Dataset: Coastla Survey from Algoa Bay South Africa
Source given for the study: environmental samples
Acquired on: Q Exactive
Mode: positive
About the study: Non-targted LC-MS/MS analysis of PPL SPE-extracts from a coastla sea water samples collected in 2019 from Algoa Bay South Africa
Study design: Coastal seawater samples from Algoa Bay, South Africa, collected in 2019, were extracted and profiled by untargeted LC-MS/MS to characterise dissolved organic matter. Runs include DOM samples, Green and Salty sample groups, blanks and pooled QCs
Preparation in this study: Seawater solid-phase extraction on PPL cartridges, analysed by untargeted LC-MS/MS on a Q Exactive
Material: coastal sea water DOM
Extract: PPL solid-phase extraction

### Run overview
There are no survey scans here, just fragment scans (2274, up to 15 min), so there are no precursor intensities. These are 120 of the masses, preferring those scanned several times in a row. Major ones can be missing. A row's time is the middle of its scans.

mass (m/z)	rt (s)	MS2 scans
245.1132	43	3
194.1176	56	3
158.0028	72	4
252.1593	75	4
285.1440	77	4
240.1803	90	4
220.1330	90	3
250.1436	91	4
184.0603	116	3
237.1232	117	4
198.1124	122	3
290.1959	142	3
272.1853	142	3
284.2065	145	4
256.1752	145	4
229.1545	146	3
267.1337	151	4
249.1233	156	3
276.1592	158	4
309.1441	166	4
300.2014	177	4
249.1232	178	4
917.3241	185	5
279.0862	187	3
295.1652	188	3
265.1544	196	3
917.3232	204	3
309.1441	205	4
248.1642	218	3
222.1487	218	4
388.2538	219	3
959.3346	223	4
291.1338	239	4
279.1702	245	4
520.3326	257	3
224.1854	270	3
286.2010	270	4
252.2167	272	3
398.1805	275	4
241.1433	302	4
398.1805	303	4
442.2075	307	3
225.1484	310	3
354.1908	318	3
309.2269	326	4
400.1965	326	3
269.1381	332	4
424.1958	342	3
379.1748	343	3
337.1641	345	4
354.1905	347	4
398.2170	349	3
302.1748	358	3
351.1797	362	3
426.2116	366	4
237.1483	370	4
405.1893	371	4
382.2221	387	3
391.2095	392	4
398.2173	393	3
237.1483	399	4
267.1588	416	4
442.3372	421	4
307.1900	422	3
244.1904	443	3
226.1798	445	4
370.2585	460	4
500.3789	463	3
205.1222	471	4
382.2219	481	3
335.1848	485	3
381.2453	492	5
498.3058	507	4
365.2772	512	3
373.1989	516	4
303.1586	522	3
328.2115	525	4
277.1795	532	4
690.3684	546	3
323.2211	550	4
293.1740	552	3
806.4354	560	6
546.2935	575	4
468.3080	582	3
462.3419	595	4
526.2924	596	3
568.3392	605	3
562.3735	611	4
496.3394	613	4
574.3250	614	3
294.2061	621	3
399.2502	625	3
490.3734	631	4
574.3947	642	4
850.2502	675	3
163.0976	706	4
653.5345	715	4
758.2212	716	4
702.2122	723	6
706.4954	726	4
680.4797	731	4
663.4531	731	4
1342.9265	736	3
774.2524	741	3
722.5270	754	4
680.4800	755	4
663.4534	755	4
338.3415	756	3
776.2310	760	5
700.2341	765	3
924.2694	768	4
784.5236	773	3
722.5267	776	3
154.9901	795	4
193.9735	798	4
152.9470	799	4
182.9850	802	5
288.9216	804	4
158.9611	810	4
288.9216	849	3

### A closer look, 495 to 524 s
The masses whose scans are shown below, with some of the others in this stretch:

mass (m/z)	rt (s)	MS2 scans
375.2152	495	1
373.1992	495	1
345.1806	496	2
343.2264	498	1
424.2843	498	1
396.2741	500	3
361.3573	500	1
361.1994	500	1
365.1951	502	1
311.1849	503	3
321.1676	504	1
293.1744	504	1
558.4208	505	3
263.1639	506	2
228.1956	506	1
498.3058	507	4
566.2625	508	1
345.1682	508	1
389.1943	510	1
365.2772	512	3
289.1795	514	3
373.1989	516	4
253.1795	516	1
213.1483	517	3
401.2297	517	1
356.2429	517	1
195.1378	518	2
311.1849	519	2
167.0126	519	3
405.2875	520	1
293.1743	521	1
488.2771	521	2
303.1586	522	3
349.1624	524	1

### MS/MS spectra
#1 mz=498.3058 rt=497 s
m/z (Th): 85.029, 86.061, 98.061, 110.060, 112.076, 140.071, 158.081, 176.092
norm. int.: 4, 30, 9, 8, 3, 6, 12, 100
Tentative composition C26H44NO8+. (p = 0.69).
Assigned peaks: 176.092: C7H14NO4+; 158.081: C7H12NO3+; 140.071: C7H10NO2+; 110.060: C6H8NO+; 98.061: C5H8NO+; 86.061: C4H8NO+

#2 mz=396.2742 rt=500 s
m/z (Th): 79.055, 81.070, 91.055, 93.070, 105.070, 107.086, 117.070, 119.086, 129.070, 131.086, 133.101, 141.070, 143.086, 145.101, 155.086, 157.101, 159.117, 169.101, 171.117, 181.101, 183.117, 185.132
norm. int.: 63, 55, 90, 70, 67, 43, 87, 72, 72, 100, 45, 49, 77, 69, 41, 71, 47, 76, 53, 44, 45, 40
Composition C22H38NO5+; not identified further. (p = 1.00).
Assigned peaks: 185.132: C14H17+; 183.117: C14H15+; 181.101: C14H13+; 171.117: C13H15+; 169.101: C13H13+; 159.117: C12H15+; 157.101: C12H13+; 155.086: C12H11+; 145.101: C11H13+; 143.086: C11H11+; 141.070: C11H9+; 131.086: C10H11+; 129.070: C10H9+; 119.086: C9H11+; 117.070: C9H9+; 107.086: C8H11+; 105.070: C8H9+; 93.070: C7H9+; 91.055: C7H7+; 81.070: C6H9+; 79.055: C6H7+

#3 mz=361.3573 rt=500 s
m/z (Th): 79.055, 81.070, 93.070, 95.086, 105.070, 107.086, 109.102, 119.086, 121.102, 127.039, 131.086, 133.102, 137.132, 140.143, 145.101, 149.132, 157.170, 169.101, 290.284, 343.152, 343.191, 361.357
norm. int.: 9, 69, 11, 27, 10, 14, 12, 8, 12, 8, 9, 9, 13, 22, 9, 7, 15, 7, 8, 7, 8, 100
Likely formula C24H44N2 ([M+H]+, ion C24H45N2+). (p = 0.89).
Assigned peaks: 361.357: C24H45N2+ precursor; 290.284: C20H36N+ (loss of C4H9N); 157.170: C9H21N2+; 149.132: C11H17+; 145.101: C11H13+; 140.143: C9H18N+; 137.132: C10H17+; 131.086: C10H11+; 121.102: C9H13+; 119.086: C9H11+; 109.102: C8H13+; 107.086: C8H11+; 105.070: C8H9+; 95.086: C7H11+; 93.070: C7H9+; 81.070: C6H9+; 79.055: C6H7+
Chance of each structure for C24H44N2 [M+H]+: CC(C)=CCCC(C)=CCCC(C)=CCN(CC=C(C)C)CCCCN (in silico), p=21%; none of these, p=79%

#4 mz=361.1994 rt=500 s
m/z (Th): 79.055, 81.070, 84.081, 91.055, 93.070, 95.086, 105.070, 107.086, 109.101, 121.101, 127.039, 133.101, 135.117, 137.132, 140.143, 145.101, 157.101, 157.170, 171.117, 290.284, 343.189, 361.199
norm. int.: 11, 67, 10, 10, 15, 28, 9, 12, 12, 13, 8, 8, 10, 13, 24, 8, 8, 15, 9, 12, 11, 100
Ranked ion formulas (unconfirmed): C20H26N4NaO+, score 0.09. Mass differences fit H2O to 343.189. Small ions: 171.117 C13H15+, 157.170 C9H21N2+, 157.101 C12H13+, 140.143 C9H18N+, 137.132 C10H17+, 135.117 C10H15+, 127.039 C6H7O3+, 121.101 C9H13+, 109.101 C8H13+, 107.086 C8H11+, 105.070 C8H9+, 95.086 C7H11+, 93.070 C7H9+, 91.055 C7H7+, 84.081 C5H10N+, 81.070 C6H9+, 79.055 C6H7+.

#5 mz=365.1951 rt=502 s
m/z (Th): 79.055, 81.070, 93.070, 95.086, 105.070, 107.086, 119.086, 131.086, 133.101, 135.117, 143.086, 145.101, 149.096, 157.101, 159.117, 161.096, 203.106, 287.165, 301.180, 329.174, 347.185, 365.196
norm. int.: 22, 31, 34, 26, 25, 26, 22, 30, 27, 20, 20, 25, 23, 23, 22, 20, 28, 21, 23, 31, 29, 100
Likely formula C20H28O6 ([M+H]+, ion C20H29O6+). (p = 0.88).
Assigned peaks: 365.196: C20H29O6+ precursor; 347.185: C20H27O5+ (loss of H2O); 301.180: C19H25O3+ (loss of CH2O2 + H2O); 287.165: C18H23O3+ (loss of C2H6O3); 203.106: C13H15O2+; 161.096: C11H13O+; 159.117: C12H15+; 157.101: C12H13+; 149.096: C10H13O+; 145.101: C11H13+; 143.086: C11H11+; 135.117: C10H15+; 131.086: C10H11+; 119.086: C9H11+; 107.086: C8H11+; 105.070: C8H9+; 95.086: C7H11+; 93.070: C7H9+; 81.070: C6H9+; 79.055: C6H7+

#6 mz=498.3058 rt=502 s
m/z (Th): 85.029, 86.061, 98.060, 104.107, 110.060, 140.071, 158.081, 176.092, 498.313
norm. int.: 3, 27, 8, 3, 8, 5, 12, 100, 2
Tentative composition C26H44NO8+. (p = 0.69).
Assigned peaks: 498.313: C26H44NO8+ precursor; 176.092: C7H14NO4+; 158.081: C7H12NO3+; 140.071: C7H10NO2+; 110.060: C6H8NO+; 98.060: C5H8NO+; 86.061: C4H8NO+

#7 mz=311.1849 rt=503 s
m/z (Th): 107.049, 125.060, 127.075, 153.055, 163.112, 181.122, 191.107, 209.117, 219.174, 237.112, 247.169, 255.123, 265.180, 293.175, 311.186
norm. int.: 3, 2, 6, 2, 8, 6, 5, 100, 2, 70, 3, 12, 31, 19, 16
Composition C17H27O5+; not identified further. (p = 0.94).
Assigned peaks: 311.186: C17H27O5+ precursor; 293.175: C17H25O4+ (loss of H2O); 265.180: C16H25O3+ (loss of CH2O2); 255.123: C13H19O5+ (loss of C4H8); 237.112: C13H17O4+ (loss of C4H10O); 209.117: C12H17O3+; 191.107: C12H15O2+; 181.122: C11H17O2+; 163.112: C11H15O+; 127.075: C7H11O2+

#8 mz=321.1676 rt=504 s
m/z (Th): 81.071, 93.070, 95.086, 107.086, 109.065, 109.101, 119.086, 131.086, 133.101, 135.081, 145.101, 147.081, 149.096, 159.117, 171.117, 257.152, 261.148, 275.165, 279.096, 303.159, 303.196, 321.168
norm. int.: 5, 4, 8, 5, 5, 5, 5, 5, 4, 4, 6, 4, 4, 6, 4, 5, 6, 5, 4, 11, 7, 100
Tentative composition C16H26NaO5+. This scan alone may not settle the call. (p = 0.62).
Assigned peaks: 321.168: C16H26NaO5+ precursor; 261.148: C16H21O3+; 257.152: C15H22NaO2+ (loss of CH2O2 + H2O); 171.117: C13H15+; 159.117: C12H15+; 149.096: C10H13O+; 147.081: C10H11O+; 145.101: C11H13+; 135.081: C9H11O+; 131.086: C10H11+; 119.086: C9H11+; 109.101: C8H13+; 109.065: C7H9O+; 107.086: C8H11+; 95.086: C7H11+; 93.070: C7H9+; 81.071: C6H9+

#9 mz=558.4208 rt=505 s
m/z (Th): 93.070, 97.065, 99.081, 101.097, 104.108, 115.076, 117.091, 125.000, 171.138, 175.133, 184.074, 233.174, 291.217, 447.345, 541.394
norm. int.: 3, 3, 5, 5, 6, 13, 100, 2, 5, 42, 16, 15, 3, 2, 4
Tentatively PPG (9), CC(O)COC(C)COC(C)COC(C)COC(C)COC(C)COC(C)COC(C)COC(C)CO (C27H56O10, [M+NH4]+). (p = 0.66).
Assigned peaks: 541.394: C27H57O10+ (loss of NH3); 233.174: C12H25O4+; 175.133: C9H19O3+; 171.138: C10H19O2+; 117.091: C6H13O2+; 115.076: C6H11O2+; 101.097: C6H13O+; 99.081: C6H11O+
Chance of each structure for C27H56O10 [M+NH4]+: PPG (9), CC(O)COC(C)COC(C)COC(C)COC(C)COC(C)COC(C)COC(C)COC(C)CO, p=66%; none of these, p=34%

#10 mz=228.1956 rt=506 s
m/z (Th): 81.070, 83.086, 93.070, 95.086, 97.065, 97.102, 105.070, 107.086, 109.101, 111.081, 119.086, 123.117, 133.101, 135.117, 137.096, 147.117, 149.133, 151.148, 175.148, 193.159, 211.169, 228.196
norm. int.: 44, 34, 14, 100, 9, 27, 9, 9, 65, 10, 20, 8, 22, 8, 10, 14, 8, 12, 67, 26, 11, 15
Composition C13H26NO2+; not identified further. (p = 1.00).
Assigned peaks: 228.196: C13H26NO2+ precursor; 211.169: C13H23O2+ (loss of NH3); 193.159: C13H21O+ (loss of H2O + NH3); 175.148: C13H19+ (loss of 2 H2O + NH3); 151.148: C11H19+ (loss of C2H7NO2); 149.133: C11H17+; 147.117: C11H15+; 135.117: C10H15+; 123.117: C9H15+; 119.086: C9H11+; 111.081: C7H11O+; 109.101: C8H13+; 107.086: C8H11+; 105.070: C8H9+; 97.102: C7H13+; 97.065: C6H9O+; 95.086: C7H11+; 93.070: C7H9+; 83.086: C6H11+; 81.070: C6H9+

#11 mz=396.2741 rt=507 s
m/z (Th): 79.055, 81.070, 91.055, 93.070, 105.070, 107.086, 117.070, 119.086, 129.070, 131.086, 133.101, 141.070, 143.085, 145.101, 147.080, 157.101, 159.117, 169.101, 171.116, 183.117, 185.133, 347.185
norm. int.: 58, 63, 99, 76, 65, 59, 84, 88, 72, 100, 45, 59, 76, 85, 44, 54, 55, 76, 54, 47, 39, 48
Likely formula C22H34O5 ([M+NH4]+, ion C22H38NO5+). (p = 0.89).
Assigned peaks: 185.133: C14H17+; 183.117: C14H15+; 171.116: C13H15+; 169.101: C13H13+; 159.117: C12H15+; 157.101: C12H13+; 147.080: C10H11O+; 145.101: C11H13+; 143.085: C11H11+; 141.070: C11H9+; 131.086: C10H11+; 129.070: C10H9+; 119.086: C9H11+; 117.070: C9H9+; 107.086: C8H11+; 105.070: C8H9+; 93.070: C7H9+; 91.055: C7H7+; 81.070: C6H9+; 79.055: C6H7+

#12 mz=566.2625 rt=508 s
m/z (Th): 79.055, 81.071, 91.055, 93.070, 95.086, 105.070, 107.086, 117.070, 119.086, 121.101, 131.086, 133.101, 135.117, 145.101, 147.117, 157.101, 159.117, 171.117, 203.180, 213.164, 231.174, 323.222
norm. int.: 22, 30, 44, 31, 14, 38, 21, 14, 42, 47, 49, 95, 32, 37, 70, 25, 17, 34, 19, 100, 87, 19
A weak lead: SQMG 16:4, C25H40O11S, [M+NH4]+. (p = 0.56).
Assigned peaks: 323.222: C19H31O4+; 231.174: C16H23O+; 213.164: C16H21+; 203.180: C15H23+; 171.117: C13H15+; 159.117: C12H15+; 157.101: C12H13+; 147.117: C11H15+; 145.101: C11H13+; 135.117: C10H15+; 131.086: C10H11+; 121.101: C9H13+; 119.086: C9H11+; 117.070: C9H9+; 107.086: C8H11+; 105.070: C8H9+; 95.086: C7H11+; 93.070: C7H9+; 91.055: C7H7+; 81.071: C6H9+; 79.055: C6H7+

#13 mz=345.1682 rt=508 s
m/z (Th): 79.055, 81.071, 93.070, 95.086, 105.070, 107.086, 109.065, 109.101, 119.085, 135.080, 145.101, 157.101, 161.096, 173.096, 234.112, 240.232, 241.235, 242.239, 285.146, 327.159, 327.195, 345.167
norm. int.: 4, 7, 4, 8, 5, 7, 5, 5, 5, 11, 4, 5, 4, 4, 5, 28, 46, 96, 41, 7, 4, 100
Small ions: 135.080 C9H11O+, 109.065 C7H9O+, 107.086 C8H11+, 105.070 C8H9+, 95.086 C7H11+, 81.071 C6H9+.

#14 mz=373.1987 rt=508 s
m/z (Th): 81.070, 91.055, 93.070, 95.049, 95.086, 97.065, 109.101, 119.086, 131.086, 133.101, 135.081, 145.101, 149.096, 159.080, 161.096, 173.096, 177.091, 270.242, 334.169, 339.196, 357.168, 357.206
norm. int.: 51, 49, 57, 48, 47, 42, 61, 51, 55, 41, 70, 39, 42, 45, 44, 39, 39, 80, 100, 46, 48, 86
Tentative composition C20H30NaO5+. This scan alone may not settle the call. (p = 0.68).
Assigned peaks: 357.168: C19H26NaO5+ (loss of CH4); 177.091: C11H13O2+; 173.096: C12H13O+; 161.096: C11H13O+; 159.080: C11H11O+; 149.096: C10H13O+; 145.101: C11H13+; 135.081: C9H11O+; 131.086: C10H11+; 119.086: C9H11+; 109.101: C8H13+; 97.065: C6H9O+; 95.086: C7H11+; 95.049: C6H7O+; 93.070: C7H9+; 91.055: C7H7+; 81.070: C6H9+
Chance of each structure for C20H30O5 [M+Na]+: Andrographolide, C=C1CCC2C(C)(CO)C(O)CCC2(C)C1CC=C1C(=O)OCC1O, p=21%; C=C1CCC2C(C)(CO)C(O)CCC2(C)C1CC(O)C1=CCOC1=O, p=3%; none of these, p=76%

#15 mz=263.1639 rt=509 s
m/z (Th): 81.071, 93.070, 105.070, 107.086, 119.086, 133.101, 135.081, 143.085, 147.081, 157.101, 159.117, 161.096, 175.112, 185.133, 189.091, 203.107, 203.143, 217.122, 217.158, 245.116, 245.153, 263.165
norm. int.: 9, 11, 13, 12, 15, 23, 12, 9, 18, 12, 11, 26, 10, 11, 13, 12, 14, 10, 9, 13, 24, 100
Composition C16H23O3+; not identified further. (p = 1.00).
Assigned peaks: 263.165: C16H23O3+ precursor; 245.153: C16H21O2+ (loss of H2O); 217.122: C14H17O2+ (loss of C2H6O); 203.143: C14H19O+ (loss of C2H4O2); 203.107: C13H15O2+ (loss of C3H8O); 189.091: C12H13O2+ (loss of C4H10O); 185.133: C14H17+ (loss of C2H6O3); 175.112: C12H15O+ (loss of C4H8O2); 161.096: C11H13O+; 159.117: C12H15+; 157.101: C12H13+; 147.081: C10H11O+; 143.085: C11H11+; 135.081: C9H11O+; 119.086: C9H11+; 107.086: C8H11+; 105.070: C8H9+; 93.070: C7H9+; 81.071: C6H9+

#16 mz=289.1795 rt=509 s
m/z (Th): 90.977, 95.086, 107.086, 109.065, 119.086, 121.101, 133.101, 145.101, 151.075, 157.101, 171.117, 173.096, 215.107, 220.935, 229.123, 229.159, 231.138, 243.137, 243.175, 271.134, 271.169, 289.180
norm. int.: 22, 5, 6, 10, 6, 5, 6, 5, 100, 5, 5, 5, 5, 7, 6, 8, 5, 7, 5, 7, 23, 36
Composition C18H25O3+; not identified further. (p = 1.00).
Assigned peaks: 289.180: C18H25O3+ precursor; 271.169: C18H23O2+ (loss of H2O); 243.175: C17H23O+ (loss of CH2O2); 231.138: C15H19O2+ (loss of C3H6O); 229.159: C16H21O+ (loss of C2H4O2); 229.123: C15H17O2+ (loss of C3H8O); 215.107: C14H15O2+ (loss of C4H10O); 173.096: C12H13O+; 171.117: C13H15+; 157.101: C12H13+; 151.075: C9H11O2+; 145.101: C11H13+; 121.101: C9H13+; 119.086: C9H11+; 109.065: C7H9O+; 107.086: C8H11+; 95.086: C7H11+

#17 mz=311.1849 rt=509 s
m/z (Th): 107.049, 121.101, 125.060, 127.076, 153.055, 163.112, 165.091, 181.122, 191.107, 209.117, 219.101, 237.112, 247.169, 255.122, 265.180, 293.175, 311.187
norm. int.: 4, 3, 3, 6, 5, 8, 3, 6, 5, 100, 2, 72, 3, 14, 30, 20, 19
Composition C17H27O5+; not identified further. (p = 0.94).
Assigned peaks: 311.187: C17H27O5+ precursor; 293.175: C17H25O4+ (loss of H2O); 265.180: C16H25O3+ (loss of CH2O2); 255.122: C13H19O5+ (loss of C4H8); 237.112: C13H17O4+ (loss of C4H10O); 209.117: C12H17O3+; 191.107: C12H15O2+; 181.122: C11H17O2+; 163.112: C11H15O+; 153.055: C8H9O3+; 127.076: C7H11O2+

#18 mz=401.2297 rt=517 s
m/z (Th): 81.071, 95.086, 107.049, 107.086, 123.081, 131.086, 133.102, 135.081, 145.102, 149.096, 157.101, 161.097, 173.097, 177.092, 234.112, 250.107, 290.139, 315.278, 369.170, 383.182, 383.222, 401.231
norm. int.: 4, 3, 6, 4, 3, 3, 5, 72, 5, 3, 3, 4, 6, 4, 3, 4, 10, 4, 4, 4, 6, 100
Likely formula C22H34O5 ([M+Na]+, ion C22H34NaO5+). (p = 0.91).
Assigned peaks: 401.231: C22H34NaO5+ precursor; 177.092: C11H13O2+; 173.097: C12H13O+; 161.097: C11H13O+; 157.101: C12H13+; 149.096: C10H13O+; 145.102: C11H13+; 135.081: C9H11O+; 131.086: C10H11+; 123.081: C8H11O+; 107.086: C8H11+; 107.049: C7H7O+; 95.086: C7H11+; 81.071: C6H9+

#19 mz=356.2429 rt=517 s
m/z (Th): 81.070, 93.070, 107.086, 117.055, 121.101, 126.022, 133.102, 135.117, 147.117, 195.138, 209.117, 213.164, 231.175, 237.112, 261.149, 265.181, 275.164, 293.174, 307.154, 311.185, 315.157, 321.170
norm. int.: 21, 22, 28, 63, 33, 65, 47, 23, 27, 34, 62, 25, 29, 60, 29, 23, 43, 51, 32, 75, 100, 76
Likely formula C19H30O5 ([M+NH4]+, ion C19H34NO5+). This scan alone may not settle the call. (p = 0.89).
Assigned peaks: 275.164: C17H23O3+; 265.181: C16H25O3+ (loss of C3H9NO2); 261.149: C16H21O3+; 231.175: C16H23O+; 213.164: C16H21+; 209.117: C12H17O3+; 195.138: C12H19O2+; 147.117: C11H15+; 135.117: C10H15+; 121.101: C9H13+; 117.055: C5H9O3+; 107.086: C8H11+; 93.070: C7H9+; 81.070: C6H9+

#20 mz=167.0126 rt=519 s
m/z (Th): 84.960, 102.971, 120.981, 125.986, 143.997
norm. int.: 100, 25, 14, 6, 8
Likely inorganic or metal-containing ion. (p = 0.80)

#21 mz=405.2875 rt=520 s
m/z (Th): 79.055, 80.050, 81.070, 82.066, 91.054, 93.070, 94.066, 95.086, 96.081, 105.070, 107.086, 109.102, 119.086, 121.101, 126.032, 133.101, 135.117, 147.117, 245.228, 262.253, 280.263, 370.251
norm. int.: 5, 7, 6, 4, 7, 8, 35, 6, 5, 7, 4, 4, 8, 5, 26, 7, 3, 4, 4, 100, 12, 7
Tentative composition C20H42N2O4P+. (p = 0.54).
Assigned peaks: 370.251: C20H37NO3P+ (loss of H2O + NH3); 280.263: C18H34NO+; 262.253: C18H32N+; 245.228: C18H29+; 126.032: C2H9NO3P+; 121.101: C9H13+; 119.086: C9H11+; 107.086: C8H11+; 105.070: C8H9+; 96.081: C6H10N+; 95.086: C7H11+; 94.066: C6H8N+; 93.070: C7H9+; 91.054: C7H7+; 81.070: C6H9+; 80.050: C5H6N+; 79.055: C6H7+
Chance of each structure for C20H41N2O4P [M+H]+: CCCCCCCCCC=CCCC=CC(O)C(N)COP(=O)(O)CCN (in silico), p=13%; none of these, p=87%

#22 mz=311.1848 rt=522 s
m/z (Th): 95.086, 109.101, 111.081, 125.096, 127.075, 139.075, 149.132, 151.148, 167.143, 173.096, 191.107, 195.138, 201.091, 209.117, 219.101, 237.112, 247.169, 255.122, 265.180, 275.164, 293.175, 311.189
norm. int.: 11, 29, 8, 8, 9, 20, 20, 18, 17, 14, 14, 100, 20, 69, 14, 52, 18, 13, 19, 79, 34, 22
Likely formula C17H26O5 ([M+H]+, ion C17H27O5+). (p = 0.79).
Assigned peaks: 311.189: C17H27O5+ precursor; 293.175: C17H25O4+ (loss of H2O); 275.164: C17H23O3+ (loss of 2 H2O); 265.180: C16H25O3+ (loss of CH2O2); 255.122: C13H19O5+ (loss of C4H8); 247.169: C16H23O2+ (loss of CH2O2 + H2O); 209.117: C12H17O3+; 195.138: C12H19O2+; 191.107: C12H15O2+; 167.143: C11H19O+; 151.148: C11H19+; 149.132: C11H17+; 139.075: C8H11O2+; 127.075: C7H11O2+; 125.096: C8H13O+; 111.081: C7H11O+; 109.101: C8H13+; 95.086: C7H11+

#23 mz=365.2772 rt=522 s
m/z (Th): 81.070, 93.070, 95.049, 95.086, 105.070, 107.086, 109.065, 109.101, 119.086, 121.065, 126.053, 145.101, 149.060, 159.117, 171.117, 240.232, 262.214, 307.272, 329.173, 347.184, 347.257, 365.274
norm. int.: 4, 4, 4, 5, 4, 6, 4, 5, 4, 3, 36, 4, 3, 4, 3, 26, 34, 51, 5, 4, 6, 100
Small ions: 159.117 C12H15+, 145.101 C11H13+, 121.065 C8H9O+, 119.086 C9H11+, 109.101 C8H13+, 109.065 C7H9O+, 107.086 C8H11+, 105.070 C8H9+, 95.086 C7H11+, 95.049 C6H7O+, 93.070 C7H9+, 81.070 C6H9+.

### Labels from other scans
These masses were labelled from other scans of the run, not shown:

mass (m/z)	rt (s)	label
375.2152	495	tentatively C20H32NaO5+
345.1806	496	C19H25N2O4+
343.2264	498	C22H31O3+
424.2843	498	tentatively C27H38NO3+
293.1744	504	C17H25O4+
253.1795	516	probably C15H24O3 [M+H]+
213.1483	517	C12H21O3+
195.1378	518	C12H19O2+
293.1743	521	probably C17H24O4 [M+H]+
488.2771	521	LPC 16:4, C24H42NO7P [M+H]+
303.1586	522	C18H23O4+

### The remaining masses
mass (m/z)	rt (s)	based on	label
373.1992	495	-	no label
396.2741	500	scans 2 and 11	probably C22H34O5 [M+NH4]+
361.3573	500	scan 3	probably C24H44N2 [M+H]+
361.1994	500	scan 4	no label
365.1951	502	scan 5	probably C20H28O6 [M+H]+
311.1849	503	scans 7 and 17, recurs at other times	C17H27O5+ (perhaps background, or a peak's tail)
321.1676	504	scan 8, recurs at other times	tentatively C16H26NaO5+ (perhaps background, or a peak's tail)
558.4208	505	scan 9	tentatively PPG (9), C27H56O10 [M+NH4]+, usually a lab contaminant
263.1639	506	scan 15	C16H23O3+
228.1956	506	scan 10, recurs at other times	C13H26NO2+ (perhaps background, or a peak's tail)
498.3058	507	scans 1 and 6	tentatively C26H44NO8+
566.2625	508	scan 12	tentatively SQMG 16:4, C25H40O11S [M+NH4]+
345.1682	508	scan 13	no label
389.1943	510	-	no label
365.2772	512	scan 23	no label
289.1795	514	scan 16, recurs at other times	C18H25O3+ (perhaps background, or a peak's tail)
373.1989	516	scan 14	tentatively C20H30NaO5+
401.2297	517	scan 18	probably C22H34O5 [M+Na]+
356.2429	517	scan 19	probably C19H30O5 [M+NH4]+
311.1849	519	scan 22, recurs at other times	probably C17H26O5 [M+H]+ (perhaps background, or a peak's tail)
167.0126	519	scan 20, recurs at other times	probably an inorganic or metal-containing ion (perhaps background, or a peak's tail)
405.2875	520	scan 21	tentatively C20H42N2O4P+
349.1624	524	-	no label